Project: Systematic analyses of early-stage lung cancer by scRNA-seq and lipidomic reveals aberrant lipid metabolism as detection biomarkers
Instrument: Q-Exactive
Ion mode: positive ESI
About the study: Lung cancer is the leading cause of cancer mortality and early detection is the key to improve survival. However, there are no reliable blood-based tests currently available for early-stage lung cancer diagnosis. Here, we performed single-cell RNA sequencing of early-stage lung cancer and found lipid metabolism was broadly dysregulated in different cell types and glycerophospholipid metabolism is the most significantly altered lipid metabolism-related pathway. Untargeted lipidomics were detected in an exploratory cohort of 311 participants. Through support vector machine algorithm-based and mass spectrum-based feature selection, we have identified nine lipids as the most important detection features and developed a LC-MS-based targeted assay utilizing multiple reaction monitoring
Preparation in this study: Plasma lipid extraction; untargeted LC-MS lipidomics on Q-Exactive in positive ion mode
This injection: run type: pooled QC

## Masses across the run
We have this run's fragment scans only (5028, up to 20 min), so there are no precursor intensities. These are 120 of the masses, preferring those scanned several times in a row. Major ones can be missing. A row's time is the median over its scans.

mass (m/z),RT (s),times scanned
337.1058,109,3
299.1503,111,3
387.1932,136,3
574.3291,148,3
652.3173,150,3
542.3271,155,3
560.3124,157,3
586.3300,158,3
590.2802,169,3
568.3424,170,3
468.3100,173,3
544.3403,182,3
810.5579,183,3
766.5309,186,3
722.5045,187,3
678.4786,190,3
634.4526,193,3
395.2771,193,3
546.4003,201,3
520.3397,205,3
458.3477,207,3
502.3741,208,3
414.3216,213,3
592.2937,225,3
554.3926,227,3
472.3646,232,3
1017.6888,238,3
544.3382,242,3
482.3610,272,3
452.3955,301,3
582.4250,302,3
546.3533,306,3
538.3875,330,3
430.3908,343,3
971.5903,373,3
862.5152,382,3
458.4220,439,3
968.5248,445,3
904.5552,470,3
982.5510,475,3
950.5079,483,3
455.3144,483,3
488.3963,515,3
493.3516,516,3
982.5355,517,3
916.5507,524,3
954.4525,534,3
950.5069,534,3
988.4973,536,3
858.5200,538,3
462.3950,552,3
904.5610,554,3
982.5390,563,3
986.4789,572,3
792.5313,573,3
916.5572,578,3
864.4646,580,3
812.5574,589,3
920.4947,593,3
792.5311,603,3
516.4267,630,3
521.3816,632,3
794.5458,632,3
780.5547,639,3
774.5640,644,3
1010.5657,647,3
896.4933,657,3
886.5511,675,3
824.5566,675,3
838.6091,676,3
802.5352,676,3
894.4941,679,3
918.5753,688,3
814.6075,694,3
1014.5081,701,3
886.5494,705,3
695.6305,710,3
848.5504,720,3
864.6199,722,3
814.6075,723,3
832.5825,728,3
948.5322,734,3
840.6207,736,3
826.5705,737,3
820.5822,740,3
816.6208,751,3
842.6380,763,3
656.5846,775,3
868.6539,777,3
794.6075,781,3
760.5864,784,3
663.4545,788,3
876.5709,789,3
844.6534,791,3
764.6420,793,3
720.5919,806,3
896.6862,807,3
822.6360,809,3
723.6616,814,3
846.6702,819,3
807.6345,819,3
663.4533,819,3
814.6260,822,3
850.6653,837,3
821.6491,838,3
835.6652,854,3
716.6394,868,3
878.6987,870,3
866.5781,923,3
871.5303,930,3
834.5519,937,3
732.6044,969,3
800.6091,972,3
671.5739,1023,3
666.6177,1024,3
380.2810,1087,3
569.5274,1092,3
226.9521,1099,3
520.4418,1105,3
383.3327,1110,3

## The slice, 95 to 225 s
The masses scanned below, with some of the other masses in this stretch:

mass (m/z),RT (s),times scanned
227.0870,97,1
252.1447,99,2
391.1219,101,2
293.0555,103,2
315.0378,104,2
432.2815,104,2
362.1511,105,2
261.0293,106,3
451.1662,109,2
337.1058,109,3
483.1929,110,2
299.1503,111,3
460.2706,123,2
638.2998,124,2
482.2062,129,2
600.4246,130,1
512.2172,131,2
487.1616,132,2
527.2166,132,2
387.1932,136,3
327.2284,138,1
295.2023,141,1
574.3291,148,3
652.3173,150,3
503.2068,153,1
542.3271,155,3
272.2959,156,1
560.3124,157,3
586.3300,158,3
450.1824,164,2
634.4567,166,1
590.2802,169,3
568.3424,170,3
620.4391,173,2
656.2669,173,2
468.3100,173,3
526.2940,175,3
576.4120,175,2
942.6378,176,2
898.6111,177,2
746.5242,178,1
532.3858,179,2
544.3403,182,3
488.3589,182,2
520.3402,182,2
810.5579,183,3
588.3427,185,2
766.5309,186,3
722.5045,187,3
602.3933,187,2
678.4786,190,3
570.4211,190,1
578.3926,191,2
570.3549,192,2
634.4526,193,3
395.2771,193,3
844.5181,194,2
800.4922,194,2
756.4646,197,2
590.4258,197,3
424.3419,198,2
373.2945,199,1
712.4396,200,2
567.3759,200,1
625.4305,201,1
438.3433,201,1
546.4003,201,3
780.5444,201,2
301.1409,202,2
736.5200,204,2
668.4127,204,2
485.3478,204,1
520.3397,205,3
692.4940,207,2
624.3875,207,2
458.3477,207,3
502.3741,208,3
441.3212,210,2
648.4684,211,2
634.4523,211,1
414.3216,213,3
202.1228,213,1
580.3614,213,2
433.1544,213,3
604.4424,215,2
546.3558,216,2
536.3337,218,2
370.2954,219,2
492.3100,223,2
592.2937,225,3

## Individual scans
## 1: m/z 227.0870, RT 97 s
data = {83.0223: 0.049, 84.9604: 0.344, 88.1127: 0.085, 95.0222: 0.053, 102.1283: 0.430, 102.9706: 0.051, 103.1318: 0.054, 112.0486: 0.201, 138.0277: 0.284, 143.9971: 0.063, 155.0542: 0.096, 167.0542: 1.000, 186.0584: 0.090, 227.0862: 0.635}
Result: C5H12N6NaO3+; most likely C5H12N6O3 as [M+Na]+. No structure assigned. Confidence 0.94.
Structure candidates for C5H12N6O3 [M+Na]+, most likely first:
Dimethylene triurea, NC(=O)NCNC(=O)NCNC(N)=O 0.41
not listed 0.59
Assigned peaks:
95.0222: C2H4N2NaO+
138.0277: C3H5N3NaO2+ (loss of C2H7N3O)
167.0542: C4H8N4NaO2+ (loss of CH4N2O)
227.0862: C5H12N6NaO3+ precursor

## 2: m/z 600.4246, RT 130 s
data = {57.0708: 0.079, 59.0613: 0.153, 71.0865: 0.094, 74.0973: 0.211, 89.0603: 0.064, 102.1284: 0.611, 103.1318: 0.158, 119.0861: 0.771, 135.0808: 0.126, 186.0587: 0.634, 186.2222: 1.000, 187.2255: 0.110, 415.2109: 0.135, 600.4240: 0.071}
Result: Fragments with one fitting formula: 119.0861 C9H11+, 102.1284 C6H16N+, 89.0603 C4H9O2+, 74.0973 C4H12N+, 71.0865 C5H11+, 59.0613 C2H7N2+, 57.0708 C4H9+.

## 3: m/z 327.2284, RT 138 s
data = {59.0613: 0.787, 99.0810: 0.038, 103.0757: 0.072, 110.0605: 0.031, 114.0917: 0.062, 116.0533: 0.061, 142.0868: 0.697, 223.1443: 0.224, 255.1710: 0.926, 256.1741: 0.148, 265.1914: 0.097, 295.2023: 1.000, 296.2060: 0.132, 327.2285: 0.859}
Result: Ion formula probably C17H31N2O4+. Confidence 0.53.
Structure candidates for C17H30N2O4 [M+H]+, most likely first:
CC=CC1CC(C(=O)O)NC1C(NC(C)=O)C(C)(CCC)OC 0.21
COC1CCC(C)(CNC(=O)N2CCC(C)C(C(=O)O)C2)CC1 0.03
not listed 0.76
Assigned peaks:
59.0613: C2H7N2+
103.0757: C5H11O2+
114.0917: C6H12NO+
142.0868: C7H12NO2+
223.1443: C12H19N2O2+
255.1710: C13H23N2O3+ (loss of C4H8O)
265.1914: C15H25N2O2+ (loss of C2H6O2)
295.2023: C16H27N2O3+ (loss of CH4O)
327.2285: C17H31N2O4+ precursor

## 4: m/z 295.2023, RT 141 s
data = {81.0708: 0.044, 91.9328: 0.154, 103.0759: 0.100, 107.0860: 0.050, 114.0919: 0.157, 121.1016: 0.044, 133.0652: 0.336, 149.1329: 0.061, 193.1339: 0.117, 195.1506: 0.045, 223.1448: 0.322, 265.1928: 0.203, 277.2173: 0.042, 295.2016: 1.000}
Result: Mass differences fit CH2O to 265.1928. Ranked ion formulas (unconfirmed): C16H27N2O3+, score 0.51. Top candidate: [M+H]+ of C16H26N2O3. Under C16H27N2O3+: assigned ions: 265.1928 C15H25N2O2+, 223.1448 C12H19N2O2+, 195.1506 C11H19N2O+, 193.1339 C11H17N2O+, 149.1329 C11H17+, 133.0652 C9H9O+, 121.1016 C9H13+, 114.0919 C6H12NO+, 107.0860 C8H11+, 103.0759 C5H11O2+, 81.0708 C6H9+.

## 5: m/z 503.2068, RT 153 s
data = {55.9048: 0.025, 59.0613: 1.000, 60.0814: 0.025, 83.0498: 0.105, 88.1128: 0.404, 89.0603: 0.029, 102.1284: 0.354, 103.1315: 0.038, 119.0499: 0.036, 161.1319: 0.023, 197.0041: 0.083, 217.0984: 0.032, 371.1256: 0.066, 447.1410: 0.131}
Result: Fragments with one fitting formula: 102.1284 C6H16N+, 88.1128 C5H14N+, 59.0613 C2H7N2+.

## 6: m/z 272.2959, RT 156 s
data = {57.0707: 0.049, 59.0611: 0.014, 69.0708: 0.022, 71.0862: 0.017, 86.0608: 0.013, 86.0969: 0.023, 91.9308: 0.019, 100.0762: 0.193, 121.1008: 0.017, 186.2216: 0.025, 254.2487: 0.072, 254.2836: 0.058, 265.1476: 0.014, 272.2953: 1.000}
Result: Ion formula probably C17H38NO+.

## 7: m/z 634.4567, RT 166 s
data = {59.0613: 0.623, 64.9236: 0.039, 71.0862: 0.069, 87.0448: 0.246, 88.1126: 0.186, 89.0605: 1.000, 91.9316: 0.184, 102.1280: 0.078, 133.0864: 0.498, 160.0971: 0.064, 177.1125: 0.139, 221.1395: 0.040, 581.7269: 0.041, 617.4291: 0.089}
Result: Likely Nonoxynol-9, CCCCCCCCCc1ccc(OCCOCCOCCOCCOCCOCCOCCOCCOCCO)cc1 or a close isomer (C33H60O10, [M+NH4]+). This scan alone may not settle the call. Confidence 0.80.
Structure candidates for C33H60O10 [M+NH4]+, most likely first:
Nonoxynol-9, CCCCCCCCCc1ccc(OCCOCCOCCOCCOCCOCCOCCOCCOCCO)cc1 0.36
CCC(C)CC(C)(CC)c1ccc(OCCOCCOCCOCCOCCOCCOCCOCCOCCO)cc1 0.08
CCC(C)CCC(CC)c1ccc(OCCOCCOCCOCCOCCOCCOCCOCCOCCO)cc1 0.08
CCCCCCC(C)(C)c1ccc(OCCOCCOCCOCCOCCOCCOCCOCCOCCO)cc1 0.06
CCCCCC(C)(CC)c1ccc(OCCOCCOCCOCCOCCOCCOCCOCCOCCO)cc1 0.03
not listed 0.39
Assigned peaks:
71.0862: C5H11+
87.0448: C4H7O2+
89.0605: C4H9O2+
133.0864: C6H13O3+
160.0971: C7H14NO3+
177.1125: C8H17O4+
617.4291: C33H61O10+ (loss of NH3)

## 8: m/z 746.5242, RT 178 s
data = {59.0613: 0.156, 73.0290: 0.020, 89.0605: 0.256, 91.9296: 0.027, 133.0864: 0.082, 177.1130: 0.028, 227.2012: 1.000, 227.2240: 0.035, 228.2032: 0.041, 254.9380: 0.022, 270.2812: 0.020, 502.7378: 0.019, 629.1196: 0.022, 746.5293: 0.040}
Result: [M+NH4]+ of C36H72O14; a weak lead is CCCCCCCCCCCC(=O)OCCOCCOCCOCCOCCOCCOCCOCCOCCOCCOCCOCCO or something close to it. Confidence 0.69. Likely class: Fatty Acyls.
Assigned peaks:
89.0605: C4H9O2+
133.0864: C6H13O3+
227.2012: C14H27O2+
746.5293: C36H76NO14+ precursor

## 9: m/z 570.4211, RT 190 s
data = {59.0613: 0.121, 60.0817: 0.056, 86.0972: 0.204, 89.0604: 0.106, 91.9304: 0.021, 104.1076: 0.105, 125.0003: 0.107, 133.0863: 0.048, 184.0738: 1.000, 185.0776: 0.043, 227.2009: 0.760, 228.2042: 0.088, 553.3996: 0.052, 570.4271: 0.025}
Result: Fragments with one fitting formula: 104.1076 C5H14NO+, 89.0604 C4H9O2+, 86.0972 C5H12N+, 60.0817 C3H10N+, 59.0613 C2H7N2+.

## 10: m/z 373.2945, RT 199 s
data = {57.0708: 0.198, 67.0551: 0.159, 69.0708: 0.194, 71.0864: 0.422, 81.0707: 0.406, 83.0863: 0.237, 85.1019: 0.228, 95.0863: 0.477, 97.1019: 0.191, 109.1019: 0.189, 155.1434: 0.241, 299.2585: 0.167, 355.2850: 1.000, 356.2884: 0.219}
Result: [M+H]+ of MG 18:1;O, C21H40O5. Confidence 0.91.
Assigned peaks:
57.0708: C4H9+
67.0551: C5H7+
69.0708: C5H9+
71.0864: C5H11+
81.0707: C6H9+
83.0863: C6H11+
85.1019: C6H13+
95.0863: C7H11+
97.1019: C7H13+
109.1019: C8H13+
155.1434: C10H19O+
299.2585: C18H35O3+ (loss of C3H6O2)
355.2850: C21H39O4+ (loss of H2O)

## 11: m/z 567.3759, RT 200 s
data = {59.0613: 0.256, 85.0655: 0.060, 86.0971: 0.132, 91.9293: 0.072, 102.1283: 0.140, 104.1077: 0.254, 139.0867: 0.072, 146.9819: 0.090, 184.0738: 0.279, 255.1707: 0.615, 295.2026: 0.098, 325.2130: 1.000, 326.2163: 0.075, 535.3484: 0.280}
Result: Fragments with one fitting formula: 104.1077 C5H14NO+, 102.1283 C6H16N+, 86.0971 C5H12N+, 59.0613 C2H7N2+. Commonly read as 104.1077 (choline), though other structures fit.

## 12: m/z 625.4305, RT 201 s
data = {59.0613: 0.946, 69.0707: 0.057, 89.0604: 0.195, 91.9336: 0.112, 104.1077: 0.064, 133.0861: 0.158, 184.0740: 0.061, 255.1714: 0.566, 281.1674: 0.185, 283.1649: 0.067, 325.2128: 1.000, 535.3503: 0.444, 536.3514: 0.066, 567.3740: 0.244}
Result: Fragments with one fitting formula: 104.1077 C5H14NO+, 89.0604 C4H9O2+, 69.0707 C5H9+, 59.0613 C2H7N2+. Commonly read as 89.0604 (polyethylene glycol unit), though other structures fit.

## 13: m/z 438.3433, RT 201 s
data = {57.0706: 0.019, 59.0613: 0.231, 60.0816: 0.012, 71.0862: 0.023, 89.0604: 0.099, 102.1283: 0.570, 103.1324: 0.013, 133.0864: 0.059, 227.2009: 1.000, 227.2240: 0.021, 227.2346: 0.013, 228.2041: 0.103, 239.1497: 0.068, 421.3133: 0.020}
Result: Ion formula C22H48NO7+; adduct and structure open. Confidence 1.00.
Assigned peaks:
89.0604: C4H9O2+
133.0864: C6H13O3+
227.2009: C14H27O2+
239.1497: C10H23O6+

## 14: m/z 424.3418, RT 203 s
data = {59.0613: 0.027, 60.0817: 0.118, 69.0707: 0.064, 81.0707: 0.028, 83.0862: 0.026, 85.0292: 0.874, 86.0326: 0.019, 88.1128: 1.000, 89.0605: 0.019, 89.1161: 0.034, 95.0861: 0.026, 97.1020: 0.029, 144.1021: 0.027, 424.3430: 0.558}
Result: Ion formula C25H46NO4+; adduct and structure open. Confidence 1.00. Likely class: Fatty Acyls.
Assigned peaks:
60.0817: C3H10N+
69.0707: C5H9+
85.0292: C4H5O2+
88.1128: C5H14N+
424.3430: C25H46NO4+ precursor

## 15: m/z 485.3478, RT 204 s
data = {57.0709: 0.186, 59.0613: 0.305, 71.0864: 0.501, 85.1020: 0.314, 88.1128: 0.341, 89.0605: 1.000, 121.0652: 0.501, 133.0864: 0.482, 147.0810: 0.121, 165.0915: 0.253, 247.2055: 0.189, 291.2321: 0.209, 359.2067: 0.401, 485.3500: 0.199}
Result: [M+H]+ of C27H48O7; a weak lead is CCCCCCCCCc1ccc(OCCOCCOCCOCCOCCOCCO)cc1 or something close to it. Confidence 0.52. Likely class: Phenol ethers.
Structure candidates for C27H48O7 [M+H]+, most likely first:
CCCCCCCCCc1ccc(OCCOCCOCCOCCOCCOCCO)cc1 0.32
CCCCCCC(C)(C)c1ccc(OCCOCCOCCOCCOCCOCCO)cc1 0.12
CCC(C)CCC(CC)c1ccc(OCCOCCOCCOCCOCCOCCO)cc1 0.04
not listed 0.52
Assigned peaks:
57.0709: C4H9+
71.0864: C5H11+
85.1020: C6H13+
121.0652: C8H9O+
147.0810: C10H11O+
165.0915: C10H13O2+
247.2055: C17H27O+
291.2321: C19H31O2+
359.2067: C18H31O7+
485.3500: C27H49O7+ precursor

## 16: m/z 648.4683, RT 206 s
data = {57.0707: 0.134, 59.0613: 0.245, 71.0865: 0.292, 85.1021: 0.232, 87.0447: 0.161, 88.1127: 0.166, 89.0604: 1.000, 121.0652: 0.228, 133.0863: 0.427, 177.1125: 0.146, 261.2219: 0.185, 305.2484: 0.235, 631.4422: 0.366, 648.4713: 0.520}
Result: Ion formula C34H66NO10+; adduct and structure open. Confidence 0.97. Likely class: Phenol ethers.
Assigned peaks:
57.0707: C4H9+
71.0865: C5H11+
85.1021: C6H13+
87.0447: C4H7O2+
121.0652: C8H9O+
261.2219: C18H29O+
305.2484: C20H33O2+
631.4422: C34H63O10+ (loss of NH3)
648.4713: C34H66NO10+ precursor

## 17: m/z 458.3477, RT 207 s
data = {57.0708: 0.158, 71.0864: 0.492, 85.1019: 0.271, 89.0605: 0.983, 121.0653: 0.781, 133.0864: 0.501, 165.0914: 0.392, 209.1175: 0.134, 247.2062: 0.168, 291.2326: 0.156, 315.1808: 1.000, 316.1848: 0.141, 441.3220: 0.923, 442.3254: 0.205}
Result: C25H48NO6+; most likely C25H44O6 as [M+NH4]+. No structure assigned. Confidence 0.98. Likely class: Benzene and substituted derivatives.
Structure candidates for C25H44O6 [M+NH4]+, most likely first:
CCCCCCC(C)(C)c1ccc(OCCOCCOCCOCCOCCO)cc1 0.28
CCCCCCCCCc1ccc(OCCOCCOCCOCCOCCO)cc1 0.14
not listed 0.58
Assigned peaks:
57.0708: C4H9+
71.0864: C5H11+
85.1019: C6H13+
121.0653: C8H9O+
165.0914: C10H13O2+
209.1175: C12H17O3+
247.2062: C17H27O+
315.1808: C16H27O6+
441.3220: C25H45O6+ (loss of NH3)

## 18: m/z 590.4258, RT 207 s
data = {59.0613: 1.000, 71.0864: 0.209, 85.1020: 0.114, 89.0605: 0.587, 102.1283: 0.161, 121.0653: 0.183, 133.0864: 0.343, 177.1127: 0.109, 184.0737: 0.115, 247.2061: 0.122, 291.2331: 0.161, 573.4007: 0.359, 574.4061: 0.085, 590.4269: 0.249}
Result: Ion formula C31H60NO9+; adduct and structure open. Confidence 0.90.
Assigned peaks:
71.0864: C5H11+
85.1020: C6H13+
121.0653: C8H9O+
247.2061: C17H27O+
291.2331: C19H31O2+
573.4007: C31H57O9+ (loss of NH3)
590.4269: C31H60NO9+ precursor

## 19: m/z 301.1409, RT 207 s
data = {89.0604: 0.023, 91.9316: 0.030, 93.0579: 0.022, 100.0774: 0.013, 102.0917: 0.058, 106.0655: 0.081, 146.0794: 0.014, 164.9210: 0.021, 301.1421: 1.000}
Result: Fragments with one fitting formula: 106.0655 C7H8N+, 100.0774 C5H10NO+, 89.0604 C4H9O2+. Commonly read as 89.0604 (polyethylene glycol unit), though other structures fit.

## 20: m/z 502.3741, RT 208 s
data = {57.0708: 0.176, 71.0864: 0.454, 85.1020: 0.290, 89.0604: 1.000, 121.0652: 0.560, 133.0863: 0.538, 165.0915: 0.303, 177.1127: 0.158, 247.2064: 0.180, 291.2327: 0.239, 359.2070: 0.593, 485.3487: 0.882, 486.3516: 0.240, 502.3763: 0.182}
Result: Elutes with scan 15, and the two masses fit one molecule, C27H48O7, as [M+H]+ there and [M+NH4]+ here. That would make the ion C27H52NO7+.
Structure candidates for C27H48O7 [M+NH4]+, most likely first:
CCCCCCC(C)(C)c1ccc(OCCOCCOCCOCCOCCOCCO)cc1 0.21
CCCCCCCCCc1ccc(OCCOCCOCCOCCOCCOCCO)cc1 0.14
not listed 0.65
Assigned peaks:
57.0708: C4H9+
71.0864: C5H11+
85.1020: C6H13+
121.0652: C8H9O+
165.0915: C10H13O2+
247.2064: C17H27O+
359.2070: C18H31O7+
485.3487: C27H49O7+ (loss of NH3)
502.3763: C27H52NO7+ precursor

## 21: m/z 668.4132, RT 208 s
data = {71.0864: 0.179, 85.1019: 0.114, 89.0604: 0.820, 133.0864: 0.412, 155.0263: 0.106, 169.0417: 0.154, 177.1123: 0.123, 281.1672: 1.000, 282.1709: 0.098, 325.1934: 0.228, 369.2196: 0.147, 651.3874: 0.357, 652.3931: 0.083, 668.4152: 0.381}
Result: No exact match. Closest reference: Nonoxynol-9, CCCCCCCCCc1ccc(OCCOCCOCCOCCOCCOCCOCCOCCOCCO)cc1 ([M+NH4]+ 634.4525), shifted by +33.9610 (+Cl -H). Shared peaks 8, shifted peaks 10. So [M+NH4]+ of C33H59ClO10. The link is tentative.
Assigned peaks:
71.0864: C5H11+
85.1019: C6H13+
89.0604: C4H9O2+
133.0864: C6H13O3+
155.0263: C8H8ClO+
169.0417: C9H10ClO+
177.1123: C8H17O4+
281.1672: C17H26ClO+
325.1934: C19H30ClO2+
651.3874: C33H60ClO10+ (loss of NH3)
668.4152: C33H63ClNO10+ precursor

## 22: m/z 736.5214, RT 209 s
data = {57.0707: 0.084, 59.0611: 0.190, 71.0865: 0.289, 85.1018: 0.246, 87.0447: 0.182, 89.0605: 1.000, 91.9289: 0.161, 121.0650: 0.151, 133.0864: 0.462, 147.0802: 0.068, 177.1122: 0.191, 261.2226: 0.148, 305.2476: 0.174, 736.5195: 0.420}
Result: C38H74NO12+; most likely C38H70O12 as [M+NH4]+. No structure assigned. Confidence 0.93. Likely class: Phenol ethers.
Structure candidates for C38H70O12 [M+NH4]+, most likely first:
CCCCCCCCCCc1ccc(OCCOCCOCCOCCOCCOCCOCCOCCOCCOCCOCCO)cc1 (in silico) 0.16
not listed 0.84
Assigned peaks:
57.0707: C4H9+
71.0865: C5H11+
85.1018: C6H13+
87.0447: C4H7O2+
89.0605: C4H9O2+
121.0650: C8H9O+
133.0864: C6H13O3+
147.0802: C10H11O+
177.1122: C8H17O4+
261.2226: C18H29O+
305.2476: C20H33O2+
736.5195: C38H74NO12+ precursor

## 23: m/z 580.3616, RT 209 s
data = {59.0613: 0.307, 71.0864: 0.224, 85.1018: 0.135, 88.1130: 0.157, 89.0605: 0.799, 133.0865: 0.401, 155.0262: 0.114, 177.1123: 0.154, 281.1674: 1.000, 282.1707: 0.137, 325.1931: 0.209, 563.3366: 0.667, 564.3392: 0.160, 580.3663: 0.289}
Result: Ion formula probably C29H55ClNO8+. Confidence 0.64.
Structure candidates for C29H51ClO8 [M+NH4]+, most likely first:
CCCCCCCCCc1ccc(OCCOCCOCCOCCOCCOCCOCCO)c(Cl)c1 (in silico) 0.18
not listed 0.82
Assigned peaks:
71.0864: C5H11+
85.1018: C6H13+
155.0262: C8H8ClO+
281.1674: C17H26ClO+
563.3366: C29H52ClO8+ (loss of NH3)
580.3663: C29H55ClNO8+ precursor

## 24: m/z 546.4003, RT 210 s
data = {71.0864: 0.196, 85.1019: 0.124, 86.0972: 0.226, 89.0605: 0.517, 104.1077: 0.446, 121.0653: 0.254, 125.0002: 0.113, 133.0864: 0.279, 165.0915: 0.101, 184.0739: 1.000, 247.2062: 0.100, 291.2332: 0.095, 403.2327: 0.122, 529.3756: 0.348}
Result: Mass differences fit NH3 to 529.3756. Fragments with one fitting formula: 104.1077 C5H14NO+, 89.0605 C4H9O2+, 86.0972 C5H12N+, 85.1019 C6H13+, 71.0864 C5H11+. Commonly read as 104.1077 (choline), 89.0605 (polyethylene glycol unit), though other structures fit.

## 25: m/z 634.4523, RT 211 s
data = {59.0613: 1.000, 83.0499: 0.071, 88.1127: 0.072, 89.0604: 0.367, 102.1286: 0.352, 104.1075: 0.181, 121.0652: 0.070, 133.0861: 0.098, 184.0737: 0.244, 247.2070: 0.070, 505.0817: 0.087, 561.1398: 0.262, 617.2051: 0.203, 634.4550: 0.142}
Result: Ion formula C33H64NO10+; adduct and structure open. Some main peaks are unassigned, so the spectrum may be mixed.

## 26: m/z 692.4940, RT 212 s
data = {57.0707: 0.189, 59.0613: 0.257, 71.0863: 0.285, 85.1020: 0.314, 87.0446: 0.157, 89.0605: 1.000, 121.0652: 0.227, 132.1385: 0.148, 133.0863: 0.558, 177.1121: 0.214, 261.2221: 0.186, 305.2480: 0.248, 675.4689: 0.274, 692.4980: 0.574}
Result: Ion formula C36H70NO11+; adduct and structure open. Confidence 0.98. Likely class: Phenol ethers.
Assigned peaks:
57.0707: C4H9+
71.0863: C5H11+
85.1020: C6H13+
87.0446: C4H7O2+
89.0605: C4H9O2+
121.0652: C8H9O+
133.0863: C6H13O3+
177.1121: C8H17O4+
261.2221: C18H29O+
305.2480: C20H33O2+
675.4689: C36H67O11+ (loss of NH3)
692.4980: C36H70NO11+ precursor

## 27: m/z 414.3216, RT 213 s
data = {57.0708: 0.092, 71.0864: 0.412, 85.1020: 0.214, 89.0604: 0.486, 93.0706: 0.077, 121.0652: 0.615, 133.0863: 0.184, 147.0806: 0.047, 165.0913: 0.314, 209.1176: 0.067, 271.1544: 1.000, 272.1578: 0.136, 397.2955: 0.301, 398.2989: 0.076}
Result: C23H44NO5+; most likely C23H40O5 as [M+NH4]+. No structure assigned. Confidence 0.97.
Assigned peaks:
57.0708: C4H9+
71.0864: C5H11+
85.1020: C6H13+
93.0706: C7H9+
121.0652: C8H9O+
147.0806: C10H11O+
165.0913: C10H13O2+
209.1176: C12H17O3+
271.1544: C14H23O5+
397.2955: C23H41O5+ (loss of NH3)

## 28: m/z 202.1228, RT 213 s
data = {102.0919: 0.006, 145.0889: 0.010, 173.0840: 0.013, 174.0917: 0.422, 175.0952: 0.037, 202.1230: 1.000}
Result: [M+H]+ of C13H15NO; best candidate, uncertain: 6-ethoxy-2,4-dimethylquinoline, CCOc1ccc2nc(C)cc(C)c2c1. Confidence 0.67. Likely class: Quinolines and derivatives.
Structure candidates for C13H15NO [M+H]+, most likely first:
6-ethoxy-2,4-dimethylquinoline, CCOc1ccc2nc(C)cc(C)c2c1 0.67
not listed 0.33
Assigned peaks:
174.0917: C11H12NO+ (loss of C2H4)
202.1230: C13H16NO+ precursor

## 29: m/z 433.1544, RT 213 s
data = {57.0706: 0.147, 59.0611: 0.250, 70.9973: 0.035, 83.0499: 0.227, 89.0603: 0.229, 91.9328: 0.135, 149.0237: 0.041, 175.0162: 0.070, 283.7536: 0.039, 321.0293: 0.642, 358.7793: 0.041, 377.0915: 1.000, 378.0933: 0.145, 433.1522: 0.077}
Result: Mass differences fit C4H8 to 377.0915. Fragments with one fitting formula: 89.0603 C4H9O2+, 59.0611 C2H7N2+, 57.0706 C4H9+. Commonly read as 89.0603 (polyethylene glycol unit), though other structures fit. Ranked ion formulas (unconfirmed): C20H25N4O5S+, score 0.24.

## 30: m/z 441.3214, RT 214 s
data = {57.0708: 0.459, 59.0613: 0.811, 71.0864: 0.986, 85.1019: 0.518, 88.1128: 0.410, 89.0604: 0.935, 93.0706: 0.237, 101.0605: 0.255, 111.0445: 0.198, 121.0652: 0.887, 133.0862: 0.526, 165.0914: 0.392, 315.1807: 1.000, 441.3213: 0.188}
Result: Appears at about the same time as scan 17, and together they fit one molecule, C25H44O6, as [M+NH4]+ there and [M+H]+ here. [M+H]+ of C25H44O6; a weak lead is CCCCCCC(C)(C)c1ccc(OCCOCCOCCOCCOCCO)cc1 or something close to it. Confidence 0.51. Likely class: Benzene and substituted derivatives.
Structure candidates for C25H44O6 [M+H]+, most likely first:
CCCCCCC(C)(C)c1ccc(OCCOCCOCCOCCOCCO)cc1 0.19
CCCCCCCCCc1ccc(OCCOCCOCCOCCOCCO)cc1 0.13
not listed 0.68
Assigned peaks:
57.0708: C4H9+
71.0864: C5H11+
85.1019: C6H13+
93.0706: C7H9+
101.0605: C5H9O2+
111.0445: C6H7O2+
121.0652: C8H9O+
165.0914: C10H13O2+
315.1807: C16H27O6+
441.3213: C25H45O6+ precursor

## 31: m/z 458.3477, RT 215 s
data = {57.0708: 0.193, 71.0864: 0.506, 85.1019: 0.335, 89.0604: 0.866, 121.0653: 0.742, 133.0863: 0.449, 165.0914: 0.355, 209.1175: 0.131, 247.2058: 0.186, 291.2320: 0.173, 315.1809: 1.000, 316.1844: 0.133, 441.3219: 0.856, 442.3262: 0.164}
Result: Comes out with scan 30, and together they fit one molecule, C25H44O6, as [M+H]+ there and [M+NH4]+ here. That would make the ion C25H48NO6+.
Structure candidates for C25H44O6 [M+NH4]+, most likely first:
CCCCCCC(C)(C)c1ccc(OCCOCCOCCOCCOCCO)cc1 0.28
CCCCCCCCCc1ccc(OCCOCCOCCOCCOCCO)cc1 0.14
not listed 0.58
Assigned peaks:
57.0708: C4H9+
71.0864: C5H11+
85.1019: C6H13+
121.0653: C8H9O+
165.0914: C10H13O2+
209.1175: C12H17O3+
247.2058: C17H27O+
315.1809: C16H27O6+
441.3219: C25H45O6+ (loss of NH3)

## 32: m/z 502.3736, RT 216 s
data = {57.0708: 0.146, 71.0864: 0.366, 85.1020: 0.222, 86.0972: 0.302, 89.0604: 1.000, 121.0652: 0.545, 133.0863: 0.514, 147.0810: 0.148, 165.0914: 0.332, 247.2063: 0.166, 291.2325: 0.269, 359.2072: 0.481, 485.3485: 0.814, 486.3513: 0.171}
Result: This mass peaks at the same time as that of scan 15, and the two masses fit one molecule, C27H48O7, as [M+H]+ there and [M+NH4]+ here. That would make the ion C27H52NO7+.
Assigned peaks:
57.0708: C4H9+
71.0864: C5H11+
85.1020: C6H13+
121.0652: C8H9O+
147.0810: C10H11O+
165.0914: C10H13O2+
247.2063: C17H27O+
359.2072: C18H31O7+
485.3485: C27H49O7+ (loss of NH3)

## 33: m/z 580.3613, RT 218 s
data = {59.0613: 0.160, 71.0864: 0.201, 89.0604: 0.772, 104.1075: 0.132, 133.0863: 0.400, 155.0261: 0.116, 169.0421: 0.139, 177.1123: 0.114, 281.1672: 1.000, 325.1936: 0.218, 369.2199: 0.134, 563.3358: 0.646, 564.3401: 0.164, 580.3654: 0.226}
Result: Ion formula probably C29H55ClNO8+. Confidence 0.64.
Structure candidates for C29H51ClO8 [M+NH4]+, most likely first:
CCCCCCCCCc1ccc(OCCOCCOCCOCCOCCOCCOCCO)c(Cl)c1 (in silico) 0.18
not listed 0.82
Assigned peaks:
71.0864: C5H11+
155.0261: C8H8ClO+
169.0421: C9H10ClO+
281.1672: C17H26ClO+
563.3358: C29H52ClO8+ (loss of NH3)
580.3654: C29H55ClNO8+ precursor

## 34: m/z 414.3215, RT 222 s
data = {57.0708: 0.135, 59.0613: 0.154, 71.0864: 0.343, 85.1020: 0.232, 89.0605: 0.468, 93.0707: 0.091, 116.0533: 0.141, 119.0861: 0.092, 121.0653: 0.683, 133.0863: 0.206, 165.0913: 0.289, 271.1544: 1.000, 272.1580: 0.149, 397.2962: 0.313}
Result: C23H44NO5+; most likely C23H40O5 as [M+NH4]+. No structure assigned. Confidence 0.96.
Assigned peaks:
57.0708: C4H9+
71.0864: C5H11+
85.1020: C6H13+
93.0707: C7H9+
119.0861: C9H11+
121.0653: C8H9O+
165.0913: C10H13O2+
271.1544: C14H23O5+
397.2962: C23H41O5+ (loss of NH3)

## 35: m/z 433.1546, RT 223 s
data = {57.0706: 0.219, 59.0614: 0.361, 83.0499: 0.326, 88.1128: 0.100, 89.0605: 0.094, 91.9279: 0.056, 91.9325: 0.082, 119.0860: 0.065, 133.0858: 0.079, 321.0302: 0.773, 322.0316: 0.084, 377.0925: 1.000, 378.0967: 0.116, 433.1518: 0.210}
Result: Mass differences fit C4H8 to 377.0925. Fragments with one fitting formula: 119.0860 C9H11+, 89.0605 C4H9O2+, 88.1128 C5H14N+, 59.0614 C2H7N2+, 57.0706 C4H9+. Ranked ion formulas (unconfirmed): C28H21N2O3+, score 0.29.

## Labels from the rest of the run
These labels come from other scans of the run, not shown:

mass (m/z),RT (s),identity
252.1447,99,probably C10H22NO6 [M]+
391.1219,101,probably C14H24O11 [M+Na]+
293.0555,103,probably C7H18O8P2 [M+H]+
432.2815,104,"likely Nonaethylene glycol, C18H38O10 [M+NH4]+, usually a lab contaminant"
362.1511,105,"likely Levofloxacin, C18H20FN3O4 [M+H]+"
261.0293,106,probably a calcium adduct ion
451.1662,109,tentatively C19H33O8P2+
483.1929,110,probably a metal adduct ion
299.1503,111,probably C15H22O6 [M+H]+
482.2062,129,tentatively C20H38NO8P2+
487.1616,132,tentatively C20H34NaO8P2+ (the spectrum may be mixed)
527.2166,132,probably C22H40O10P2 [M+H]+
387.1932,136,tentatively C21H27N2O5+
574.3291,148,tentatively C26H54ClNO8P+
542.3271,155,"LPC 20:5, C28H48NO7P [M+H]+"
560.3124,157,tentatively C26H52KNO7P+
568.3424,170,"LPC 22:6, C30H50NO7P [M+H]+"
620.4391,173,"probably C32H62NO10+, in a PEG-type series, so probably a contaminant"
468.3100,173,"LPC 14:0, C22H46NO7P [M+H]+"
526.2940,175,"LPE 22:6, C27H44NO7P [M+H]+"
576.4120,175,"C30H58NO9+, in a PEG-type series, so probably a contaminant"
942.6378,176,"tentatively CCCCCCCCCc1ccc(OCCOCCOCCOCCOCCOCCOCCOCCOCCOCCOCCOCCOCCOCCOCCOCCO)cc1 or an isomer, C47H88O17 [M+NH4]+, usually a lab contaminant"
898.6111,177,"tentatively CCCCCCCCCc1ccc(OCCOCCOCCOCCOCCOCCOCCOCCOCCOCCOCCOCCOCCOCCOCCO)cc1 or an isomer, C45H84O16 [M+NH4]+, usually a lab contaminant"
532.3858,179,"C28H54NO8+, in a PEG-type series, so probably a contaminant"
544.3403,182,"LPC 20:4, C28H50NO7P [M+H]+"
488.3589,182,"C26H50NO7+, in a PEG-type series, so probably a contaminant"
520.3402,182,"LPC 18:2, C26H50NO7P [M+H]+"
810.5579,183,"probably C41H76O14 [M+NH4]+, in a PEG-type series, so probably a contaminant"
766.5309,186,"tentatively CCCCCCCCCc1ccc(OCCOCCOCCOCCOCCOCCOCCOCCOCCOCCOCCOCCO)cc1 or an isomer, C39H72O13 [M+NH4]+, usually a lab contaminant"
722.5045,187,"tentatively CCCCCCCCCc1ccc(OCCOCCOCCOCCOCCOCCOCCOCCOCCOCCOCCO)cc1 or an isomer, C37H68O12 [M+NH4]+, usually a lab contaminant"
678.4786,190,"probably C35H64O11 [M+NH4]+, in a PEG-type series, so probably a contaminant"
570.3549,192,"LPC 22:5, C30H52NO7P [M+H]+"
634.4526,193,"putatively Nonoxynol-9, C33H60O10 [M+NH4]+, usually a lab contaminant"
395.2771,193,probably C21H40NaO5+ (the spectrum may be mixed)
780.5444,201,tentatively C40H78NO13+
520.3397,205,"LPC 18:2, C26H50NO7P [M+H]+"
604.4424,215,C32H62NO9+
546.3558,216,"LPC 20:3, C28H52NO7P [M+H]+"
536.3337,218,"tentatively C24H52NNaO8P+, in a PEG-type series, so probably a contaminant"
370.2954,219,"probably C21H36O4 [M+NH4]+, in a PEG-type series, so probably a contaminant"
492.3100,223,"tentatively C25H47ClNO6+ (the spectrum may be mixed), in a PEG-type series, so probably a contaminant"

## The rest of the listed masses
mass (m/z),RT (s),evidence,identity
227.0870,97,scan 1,probably C5H12N6O3 [M+Na]+
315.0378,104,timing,probably [M+Na]+ of the molecule that gives 293.0555 (C7H18O8P2)
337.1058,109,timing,probably [M+K]+ of the molecule that gives 299.1503 (C15H22O6)
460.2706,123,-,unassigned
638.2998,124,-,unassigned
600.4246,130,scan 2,unassigned
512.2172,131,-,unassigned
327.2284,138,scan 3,tentatively C17H31N2O4+
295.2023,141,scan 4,unassigned
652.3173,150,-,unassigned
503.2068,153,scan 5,unassigned
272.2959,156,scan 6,tentatively C17H38NO+
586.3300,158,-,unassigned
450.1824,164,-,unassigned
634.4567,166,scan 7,"likely Nonoxynol-9 or an isomer, C33H60O10 [M+NH4]+, usually a lab contaminant"
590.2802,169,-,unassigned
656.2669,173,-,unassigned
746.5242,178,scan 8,"tentatively CCCCCCCCCCCC(=O)OCCOCCOCCOCCOCCOCCOCCOCCOCCOCCOCCOCCO or an isomer, C36H72O14 [M+NH4]+, usually a lab contaminant"
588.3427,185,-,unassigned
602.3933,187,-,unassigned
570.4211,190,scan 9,unassigned
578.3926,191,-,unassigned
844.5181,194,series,"probably a PEG-type polymer or detergent, one of a series 44.026 Da apart in neutral mass"
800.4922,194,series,"probably a PEG-type polymer or detergent, one of a series 44.026 Da apart in neutral mass"
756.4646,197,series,"probably a PEG-type polymer or detergent, one of a series 44.026 Da apart in neutral mass"
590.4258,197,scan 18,"C31H60NO9+, in a PEG-type series, so probably a contaminant"
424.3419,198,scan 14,C25H46NO4+
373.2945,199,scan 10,"MG 18:1;O, C21H40O5 [M+H]+"
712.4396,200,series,"probably a PEG-type polymer or detergent, one of a series 44.026 Da apart in neutral mass"
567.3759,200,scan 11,unassigned
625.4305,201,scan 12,unassigned
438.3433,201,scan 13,C22H48NO7+
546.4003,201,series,"probably a PEG-type polymer or detergent, one of a series 44.026 Da apart in neutral mass"
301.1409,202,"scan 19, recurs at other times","unassigned (perhaps background, or a peak's tail)"
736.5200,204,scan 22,probably C38H70O12 [M+NH4]+
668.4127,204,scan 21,"probably C33H59ClO10 [M+NH4]+, in a PEG-type series, so probably a contaminant"
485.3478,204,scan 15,"tentatively CCCCCCCCCc1ccc(OCCOCCOCCOCCOCCOCCO)cc1 or an isomer, C27H48O7 [M+H]+, usually a lab contaminant"
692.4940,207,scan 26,C36H70NO11+
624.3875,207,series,"probably a PEG-type polymer or detergent, one of a series 44.026 Da apart in neutral mass"
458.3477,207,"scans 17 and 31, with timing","probably [M+NH4]+ of the molecule that gives 441.3212 (tentatively CCCCCCC(C)(C)c1ccc(OCCOCCOCCOCCOCCO)cc1 or an isomer), usually a lab contaminant"
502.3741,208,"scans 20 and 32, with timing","probably [M+NH4]+ of the molecule that gives 485.3478 (tentatively CCCCCCCCCc1ccc(OCCOCCOCCOCCOCCOCCO)cc1 or an isomer), usually a lab contaminant"
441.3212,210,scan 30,"tentatively CCCCCCC(C)(C)c1ccc(OCCOCCOCCOCCOCCO)cc1 or an isomer, C25H44O6 [M+H]+, usually a lab contaminant"
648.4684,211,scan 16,C34H66NO10+
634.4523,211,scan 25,probably C33H64NO10+ (the spectrum may be mixed)
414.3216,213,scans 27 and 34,"probably C23H40O5 [M+NH4]+, in a PEG-type series, so probably a contaminant"
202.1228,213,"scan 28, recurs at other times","tentatively 6-ethoxy-2,4-dimethylquinoline, C13H15NO [M+H]+ (perhaps background, or a peak's tail)"
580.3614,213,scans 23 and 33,"tentatively C29H55ClNO8+, in a PEG-type series, so probably a contaminant"
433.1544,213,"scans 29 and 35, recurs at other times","unassigned (perhaps background, or a peak's tail)"
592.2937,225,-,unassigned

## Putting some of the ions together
- At 103 s, 2 masses probably come from one molecule, C7H18O8P2: 293.0555 [M+H]+ and 315.0378 [M+Na]+.
- At 111 s, 2 masses probably come from one molecule, C15H22O6: 299.1503 [M+H]+ and 337.1058 [M+K]+.
- At 204 s, 2 masses probably come from one molecule, tentatively CCCCCCCCCc1ccc(OCCOCCOCCOCCOCCOCCO)cc1 or an isomer (C27H48O7), usually a lab contaminant: 485.3478 [M+H]+ and 502.3741 [M+NH4]+.
- At 210 s, 2 masses probably come from one molecule, tentatively CCCCCCC(C)(C)c1ccc(OCCOCCOCCOCCOCCO)cc1 or an isomer (C25H44O6), usually a lab contaminant: 441.3212 [M+H]+ and 458.3477 [M+NH4]+.